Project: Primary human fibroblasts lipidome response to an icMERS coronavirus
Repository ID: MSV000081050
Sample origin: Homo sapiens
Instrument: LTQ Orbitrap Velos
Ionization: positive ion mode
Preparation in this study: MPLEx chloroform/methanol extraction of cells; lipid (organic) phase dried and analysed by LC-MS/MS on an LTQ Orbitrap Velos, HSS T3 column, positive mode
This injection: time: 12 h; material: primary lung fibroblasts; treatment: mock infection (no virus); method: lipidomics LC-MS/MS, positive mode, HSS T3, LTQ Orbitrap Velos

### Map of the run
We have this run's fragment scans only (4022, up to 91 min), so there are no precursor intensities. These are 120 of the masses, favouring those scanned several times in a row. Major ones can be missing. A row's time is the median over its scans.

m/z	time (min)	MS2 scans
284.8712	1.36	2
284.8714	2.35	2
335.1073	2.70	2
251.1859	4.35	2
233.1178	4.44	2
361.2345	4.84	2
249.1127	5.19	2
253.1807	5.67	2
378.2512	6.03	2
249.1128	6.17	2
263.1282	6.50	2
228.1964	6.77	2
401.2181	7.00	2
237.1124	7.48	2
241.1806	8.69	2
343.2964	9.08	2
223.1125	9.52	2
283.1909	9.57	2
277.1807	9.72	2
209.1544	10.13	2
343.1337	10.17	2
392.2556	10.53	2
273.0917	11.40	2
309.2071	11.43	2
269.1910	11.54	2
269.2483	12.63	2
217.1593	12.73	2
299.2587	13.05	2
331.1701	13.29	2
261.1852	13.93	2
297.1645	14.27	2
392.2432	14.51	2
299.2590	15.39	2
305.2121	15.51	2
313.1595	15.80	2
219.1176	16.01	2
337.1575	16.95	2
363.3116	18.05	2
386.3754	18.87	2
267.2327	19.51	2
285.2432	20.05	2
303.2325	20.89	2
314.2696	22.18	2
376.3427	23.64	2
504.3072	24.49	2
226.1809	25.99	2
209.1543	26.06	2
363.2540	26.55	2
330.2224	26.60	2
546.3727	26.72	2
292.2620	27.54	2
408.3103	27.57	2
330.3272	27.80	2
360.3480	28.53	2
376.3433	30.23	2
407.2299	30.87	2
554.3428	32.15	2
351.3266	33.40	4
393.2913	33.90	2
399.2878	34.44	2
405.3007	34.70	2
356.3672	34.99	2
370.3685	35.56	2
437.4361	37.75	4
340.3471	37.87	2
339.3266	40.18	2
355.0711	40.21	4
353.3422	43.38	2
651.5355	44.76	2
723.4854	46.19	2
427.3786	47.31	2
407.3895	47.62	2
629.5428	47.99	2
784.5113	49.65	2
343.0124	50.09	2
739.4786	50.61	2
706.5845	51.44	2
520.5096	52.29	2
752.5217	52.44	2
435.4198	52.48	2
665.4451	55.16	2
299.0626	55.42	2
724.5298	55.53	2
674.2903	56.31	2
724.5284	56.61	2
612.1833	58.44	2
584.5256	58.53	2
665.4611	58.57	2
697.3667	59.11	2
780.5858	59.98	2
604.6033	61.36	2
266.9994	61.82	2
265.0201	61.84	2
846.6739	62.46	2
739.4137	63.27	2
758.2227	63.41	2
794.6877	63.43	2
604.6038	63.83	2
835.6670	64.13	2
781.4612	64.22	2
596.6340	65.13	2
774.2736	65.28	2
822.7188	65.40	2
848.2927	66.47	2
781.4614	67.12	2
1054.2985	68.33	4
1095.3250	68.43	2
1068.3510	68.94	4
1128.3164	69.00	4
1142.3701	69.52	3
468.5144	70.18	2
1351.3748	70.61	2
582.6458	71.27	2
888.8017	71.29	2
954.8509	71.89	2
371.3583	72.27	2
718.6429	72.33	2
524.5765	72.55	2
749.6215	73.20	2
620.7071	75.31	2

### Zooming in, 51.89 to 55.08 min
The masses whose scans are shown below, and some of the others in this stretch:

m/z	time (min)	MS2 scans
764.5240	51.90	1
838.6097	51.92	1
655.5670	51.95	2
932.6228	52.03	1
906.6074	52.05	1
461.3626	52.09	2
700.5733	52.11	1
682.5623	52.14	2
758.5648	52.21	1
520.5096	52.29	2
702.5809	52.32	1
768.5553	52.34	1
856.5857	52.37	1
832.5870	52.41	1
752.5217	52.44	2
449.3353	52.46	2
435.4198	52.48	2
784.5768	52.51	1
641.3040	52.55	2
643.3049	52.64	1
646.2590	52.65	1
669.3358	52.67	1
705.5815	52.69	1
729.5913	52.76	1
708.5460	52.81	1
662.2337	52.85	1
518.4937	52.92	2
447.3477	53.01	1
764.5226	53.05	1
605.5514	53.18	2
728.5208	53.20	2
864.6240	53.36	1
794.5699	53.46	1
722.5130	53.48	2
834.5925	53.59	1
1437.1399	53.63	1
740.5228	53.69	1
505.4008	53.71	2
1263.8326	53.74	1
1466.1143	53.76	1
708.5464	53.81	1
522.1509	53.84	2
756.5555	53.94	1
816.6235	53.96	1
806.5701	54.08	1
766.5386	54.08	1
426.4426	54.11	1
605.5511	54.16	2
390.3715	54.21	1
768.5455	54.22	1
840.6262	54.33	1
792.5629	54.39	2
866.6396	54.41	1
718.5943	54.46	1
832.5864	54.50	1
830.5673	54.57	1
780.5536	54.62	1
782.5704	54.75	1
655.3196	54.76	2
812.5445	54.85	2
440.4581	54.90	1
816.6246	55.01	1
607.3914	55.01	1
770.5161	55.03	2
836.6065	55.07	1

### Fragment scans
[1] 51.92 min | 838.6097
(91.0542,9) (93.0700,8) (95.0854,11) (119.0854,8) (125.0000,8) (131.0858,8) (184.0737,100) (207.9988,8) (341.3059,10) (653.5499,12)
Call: By mass alone: 131.0858 C10H11+, 119.0854 C9H11+, 95.0854 C7H11+, 93.0700 C7H9+, 91.0542 C7H7+.

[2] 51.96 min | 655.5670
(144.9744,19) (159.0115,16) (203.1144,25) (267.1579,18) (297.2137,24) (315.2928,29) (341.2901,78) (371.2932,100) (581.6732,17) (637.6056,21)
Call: The ion is C43H75O4+. A better scan would help confirm this. Some main peaks are unassigned, so the spectrum may be mixed.

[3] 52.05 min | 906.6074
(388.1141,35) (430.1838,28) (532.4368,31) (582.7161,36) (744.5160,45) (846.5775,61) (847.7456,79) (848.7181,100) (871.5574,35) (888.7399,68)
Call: Tentative composition C47H89NO13P+. Another ion of the same compound would help confirm this.

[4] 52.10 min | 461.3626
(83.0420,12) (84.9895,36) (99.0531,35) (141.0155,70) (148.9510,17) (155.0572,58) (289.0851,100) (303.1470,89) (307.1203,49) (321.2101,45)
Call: Tentative composition C29H49O4+. A better scan would help confirm this. Some main peaks are unassigned, so the spectrum may be mixed.

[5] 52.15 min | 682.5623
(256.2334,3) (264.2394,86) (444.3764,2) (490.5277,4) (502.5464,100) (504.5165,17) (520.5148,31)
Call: Likely inorganic or metal-containing ion. A better scan would help confirm this.

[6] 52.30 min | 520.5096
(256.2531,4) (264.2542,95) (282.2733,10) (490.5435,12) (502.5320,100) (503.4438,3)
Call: The ion is C34H66NO2+. A better scan would help confirm this. Some main peaks are unassigned, so the spectrum may be mixed.

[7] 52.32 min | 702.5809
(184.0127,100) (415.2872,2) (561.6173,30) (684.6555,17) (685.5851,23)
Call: Tentative composition C40H78NO8+. The selected precursor is its M+2 isotope peak.

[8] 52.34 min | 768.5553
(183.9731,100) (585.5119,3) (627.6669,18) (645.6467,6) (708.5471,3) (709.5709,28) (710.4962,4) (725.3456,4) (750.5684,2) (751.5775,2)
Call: Tentative composition C43H79NO8P+. A better scan would help confirm this. Some main peaks are unassigned, so the spectrum may be mixed.

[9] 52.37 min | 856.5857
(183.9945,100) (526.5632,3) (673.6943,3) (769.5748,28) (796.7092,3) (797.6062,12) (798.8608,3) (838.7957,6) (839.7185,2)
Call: A weak lead: PC 42:9, C50H82NO8P, [M+H]+.

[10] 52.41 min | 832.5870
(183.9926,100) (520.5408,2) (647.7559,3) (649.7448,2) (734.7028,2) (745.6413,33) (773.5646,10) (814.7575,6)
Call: Tentative composition C48H83NO8P+. A better scan would help confirm this.
Peak assignments:
  183.9926 = C7H5O4P+•

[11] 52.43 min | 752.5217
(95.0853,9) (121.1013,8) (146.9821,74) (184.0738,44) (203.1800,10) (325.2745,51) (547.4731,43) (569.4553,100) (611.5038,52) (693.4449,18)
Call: Tentative composition C40H76NNaO8P+.
Peak assignments:
  95.0853 = C7H11+
  121.1013 = C9H13+
  146.9821 = C2H5NaO4P+
  203.1800 = C15H23+
  325.2745 = C20H37O3+
  693.4449 = C37H67NaO8P+ (C3H9N lost)

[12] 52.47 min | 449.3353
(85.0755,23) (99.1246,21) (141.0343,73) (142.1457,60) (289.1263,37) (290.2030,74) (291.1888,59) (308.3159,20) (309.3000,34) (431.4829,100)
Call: Losses from the precursor: C2H8NO4P to 308.3159. By mass alone: 85.0755 C4H9N2+.

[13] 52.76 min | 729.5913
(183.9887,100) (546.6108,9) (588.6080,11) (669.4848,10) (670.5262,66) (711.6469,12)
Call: The ion is C41H82N2O6P+. A better scan would help confirm this.

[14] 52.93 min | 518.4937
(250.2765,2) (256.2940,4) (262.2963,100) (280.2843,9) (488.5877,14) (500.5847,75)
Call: The ion is C34H64NO2+. A better scan would help confirm this. Some main peaks are unassigned, so the spectrum may be mixed.

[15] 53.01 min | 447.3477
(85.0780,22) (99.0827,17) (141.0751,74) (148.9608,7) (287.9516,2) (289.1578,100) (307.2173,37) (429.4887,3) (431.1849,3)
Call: Tentative composition C28H47O4+. A better scan would help confirm this. Some main peaks are unassigned, so the spectrum may be mixed.

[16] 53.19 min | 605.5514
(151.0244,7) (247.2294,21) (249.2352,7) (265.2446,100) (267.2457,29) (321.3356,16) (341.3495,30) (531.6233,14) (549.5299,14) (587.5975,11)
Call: The ion is C39H73O4+. A better scan would help confirm this. Some main peaks are unassigned, so the spectrum may be mixed.

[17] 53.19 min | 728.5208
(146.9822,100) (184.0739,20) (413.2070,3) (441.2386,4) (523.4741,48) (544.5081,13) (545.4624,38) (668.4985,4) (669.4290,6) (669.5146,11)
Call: Ion C38H76NNaO8P+, likely [M+Na]+ of C38H76NO8P; structure open. Class: Glycerophospholipids.
Peak assignments:
  146.9822 = C2H5NaO4P+
  523.4741 = C33H63O4+
  668.4985 = C36H72NNaO6P+ (C2H4O2 lost)

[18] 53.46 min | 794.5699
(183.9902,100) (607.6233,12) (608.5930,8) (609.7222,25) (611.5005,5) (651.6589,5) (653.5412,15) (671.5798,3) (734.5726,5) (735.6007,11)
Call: Tentative composition C45H81NO8P+.

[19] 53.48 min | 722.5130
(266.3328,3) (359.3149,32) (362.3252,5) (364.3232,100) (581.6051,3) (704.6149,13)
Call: The ion is C41H73NO7P+. Class: Glycerophospholipids. A better scan would help confirm this.
Peak assignments:
  359.3149 = C21H43O4+
  364.3232 = C23H42NO2+

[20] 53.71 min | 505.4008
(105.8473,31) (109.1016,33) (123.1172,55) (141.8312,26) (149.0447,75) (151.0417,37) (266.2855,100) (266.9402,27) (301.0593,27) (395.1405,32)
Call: Tentative composition C30H53N2O4+.

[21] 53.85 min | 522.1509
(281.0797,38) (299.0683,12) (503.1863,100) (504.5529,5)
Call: Likely siloxane background ion. A better scan would help confirm this.

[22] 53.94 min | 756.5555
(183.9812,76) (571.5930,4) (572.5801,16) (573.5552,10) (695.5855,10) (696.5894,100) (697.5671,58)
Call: Tentative composition C42H79NO8P+. A better scan would help confirm this.

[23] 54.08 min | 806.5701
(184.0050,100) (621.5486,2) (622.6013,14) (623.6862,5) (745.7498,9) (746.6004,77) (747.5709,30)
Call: Tentative composition C46H81NO8P+. A better scan would help confirm this.

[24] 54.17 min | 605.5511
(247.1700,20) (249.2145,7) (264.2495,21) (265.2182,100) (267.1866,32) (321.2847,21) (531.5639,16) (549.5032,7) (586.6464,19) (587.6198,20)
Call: The ion is C39H73O4+. A better scan would help confirm this.

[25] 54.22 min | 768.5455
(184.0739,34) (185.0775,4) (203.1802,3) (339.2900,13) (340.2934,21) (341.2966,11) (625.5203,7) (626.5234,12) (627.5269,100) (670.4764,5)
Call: Tentative composition C43H77NO8P+. The selected precursor is its M+2 isotope peak.

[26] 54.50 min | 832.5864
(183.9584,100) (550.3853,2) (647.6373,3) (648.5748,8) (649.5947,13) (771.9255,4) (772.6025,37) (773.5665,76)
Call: Tentative composition C48H83NO8P+.

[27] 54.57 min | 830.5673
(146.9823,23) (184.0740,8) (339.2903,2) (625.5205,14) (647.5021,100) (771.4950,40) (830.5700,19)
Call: Ion C46H82NNaO8P+, likely [M+Na]+ of C46H82NO8P; structure open. Class: Glycerophospholipids.
Peak assignments:
  146.9823 = C2H5NaO4P+
  771.4950 = C43H73NaO8P+ (C3H9N lost)
  830.5700 = C46H82NNaO8P+ (precursor)

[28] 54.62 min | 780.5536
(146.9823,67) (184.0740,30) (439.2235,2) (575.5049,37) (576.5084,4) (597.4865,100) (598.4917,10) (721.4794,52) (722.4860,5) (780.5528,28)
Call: A weak lead: PC 34:2, C42H80NO8P, [M+Na]+.
Peak assignments:
  146.9823 = C2H5NaO4P+
  575.5049 = C37H67O4+
  721.4794 = C39H71NaO8P+ (C3H9N lost)
  780.5528 = C42H80NNaO8P+ (precursor)

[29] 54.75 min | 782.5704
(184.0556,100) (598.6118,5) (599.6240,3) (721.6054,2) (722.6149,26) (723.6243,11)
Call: Tentative composition C44H81NO8P+. Some main peaks are unassigned, so the spectrum may be mixed.

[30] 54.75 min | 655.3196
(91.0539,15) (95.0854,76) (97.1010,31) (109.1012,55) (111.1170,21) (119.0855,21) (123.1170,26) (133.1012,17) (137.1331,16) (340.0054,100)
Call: By mass alone: 137.1331 C10H17+, 133.1012 C10H13+, 123.1170 C9H15+, 119.0855 C9H11+, 111.1170 C8H15+, 109.1012 C8H13+, 97.1010 C7H13+, 95.0854 C7H11+, 91.0539 C7H7+. Possible markers: 91.0539 (benzyl or tropylium).

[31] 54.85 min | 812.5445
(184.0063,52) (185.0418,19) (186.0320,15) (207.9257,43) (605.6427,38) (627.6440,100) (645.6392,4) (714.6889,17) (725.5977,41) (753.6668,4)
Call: Tentative composition C44H79NO10P+. Some main peaks are unassigned, so the spectrum may be mixed.

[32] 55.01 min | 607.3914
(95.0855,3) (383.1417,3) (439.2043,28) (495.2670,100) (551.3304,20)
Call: Ion C38H56O4P+, likely [M+H]+ of C38H55O4P; structure open. Class: Organic phosphoric acids and derivatives.
Peak assignments:
  439.2043 = C26H32O4P+
  495.2670 = C30H40O4P+
  551.3304 = C34H48O4P+ (C4H8 lost)
Candidates for C38H55O4P [M+H]+, with the chance of each:
  CC(C)(C)c1ccc(OP(=O)(Oc2ccc(C(C)(C)C)cc2C(C)(C)C)Oc2ccc(C(C)(C)C)cc2C(C)(C)C)cc1 (in silico) 16%
  (2-tert-butylphenyl) bis(2,4-ditert-butylphenyl) phosphate, CC(C)(C)c1ccc(OP(=O)(Oc2ccccc2C(C)(C)C)Oc2ccc(C(C)(C)C)cc2C(C)(C)C)c(C(C)(C)C)c1 4%
  none of these 80%

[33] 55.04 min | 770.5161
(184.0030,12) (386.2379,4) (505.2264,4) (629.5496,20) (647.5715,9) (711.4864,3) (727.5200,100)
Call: Tentative composition C45H73NO7P+. Some main peaks are unassigned, so the spectrum may be mixed.

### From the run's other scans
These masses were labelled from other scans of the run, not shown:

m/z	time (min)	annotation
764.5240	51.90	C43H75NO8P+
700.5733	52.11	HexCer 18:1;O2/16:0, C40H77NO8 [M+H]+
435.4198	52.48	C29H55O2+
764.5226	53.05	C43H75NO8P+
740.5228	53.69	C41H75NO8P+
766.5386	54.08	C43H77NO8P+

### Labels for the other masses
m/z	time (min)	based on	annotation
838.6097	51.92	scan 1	unknown
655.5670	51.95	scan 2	probably C43H75O4+ (the spectrum may be mixed)
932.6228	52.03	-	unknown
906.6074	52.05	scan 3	tentatively C47H89NO13P+
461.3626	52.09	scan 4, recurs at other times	tentatively C29H49O4+ (the spectrum may be mixed) (perhaps background, or a peak's tail)
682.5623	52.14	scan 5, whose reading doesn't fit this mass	unknown
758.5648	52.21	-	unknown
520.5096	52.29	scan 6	probably C34H66NO2+ (the spectrum may be mixed)
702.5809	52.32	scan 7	perhaps an isotope peak of C40H78NO8+
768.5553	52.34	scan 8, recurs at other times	tentatively C43H79NO8P+ (the spectrum may be mixed) (perhaps background, or a peak's tail)
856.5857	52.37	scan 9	tentatively PC 42:9, C50H82NO8P [M+H]+
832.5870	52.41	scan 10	tentatively C48H83NO8P+
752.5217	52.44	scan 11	tentatively C40H76NNaO8P+
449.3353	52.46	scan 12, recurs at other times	unknown (perhaps background, or a peak's tail)
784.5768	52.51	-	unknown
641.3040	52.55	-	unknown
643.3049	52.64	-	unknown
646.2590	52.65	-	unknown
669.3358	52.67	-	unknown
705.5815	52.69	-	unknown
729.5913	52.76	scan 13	probably C41H82N2O6P+
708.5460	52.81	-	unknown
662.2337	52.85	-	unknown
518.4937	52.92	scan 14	probably C34H64NO2+ (the spectrum may be mixed)
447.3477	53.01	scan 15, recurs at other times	tentatively C28H47O4+ (the spectrum may be mixed) (perhaps background, or a peak's tail)
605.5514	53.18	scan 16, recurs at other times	probably C39H73O4+ (the spectrum may be mixed) (perhaps background, or a peak's tail)
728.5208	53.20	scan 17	probably C38H76NO8P [M+Na]+
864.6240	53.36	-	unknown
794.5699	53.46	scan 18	tentatively C45H81NO8P+
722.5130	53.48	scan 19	probably C41H73NO7P+
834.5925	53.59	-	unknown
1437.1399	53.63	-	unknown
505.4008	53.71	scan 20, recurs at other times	tentatively C30H53N2O4+ (perhaps background, or a peak's tail)
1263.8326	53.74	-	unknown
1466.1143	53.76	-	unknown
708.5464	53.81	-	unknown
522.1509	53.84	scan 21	probably a siloxane background ion
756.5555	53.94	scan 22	tentatively C42H79NO8P+
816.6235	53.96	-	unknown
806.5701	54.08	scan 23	tentatively C46H81NO8P+
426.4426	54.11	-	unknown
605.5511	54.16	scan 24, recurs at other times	probably C39H73O4+ (perhaps background, or a peak's tail)
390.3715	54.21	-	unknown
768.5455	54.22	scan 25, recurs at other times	perhaps an isotope peak of C43H77NO8P+ (perhaps background, or a peak's tail)
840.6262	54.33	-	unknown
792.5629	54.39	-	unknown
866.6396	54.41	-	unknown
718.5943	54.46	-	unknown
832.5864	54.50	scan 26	tentatively C48H83NO8P+
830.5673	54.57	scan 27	probably C46H82NO8P [M+Na]+
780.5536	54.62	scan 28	tentatively PC 34:2, C42H80NO8P [M+Na]+
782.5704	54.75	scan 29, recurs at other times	tentatively C44H81NO8P+ (the spectrum may be mixed) (perhaps background, or a peak's tail)
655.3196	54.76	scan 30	unknown
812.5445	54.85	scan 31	tentatively C44H79NO10P+ (the spectrum may be mixed)
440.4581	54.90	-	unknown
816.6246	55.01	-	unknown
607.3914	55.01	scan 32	probably C38H55O4P [M+H]+
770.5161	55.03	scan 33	tentatively C45H73NO7P+ (the spectrum may be mixed)
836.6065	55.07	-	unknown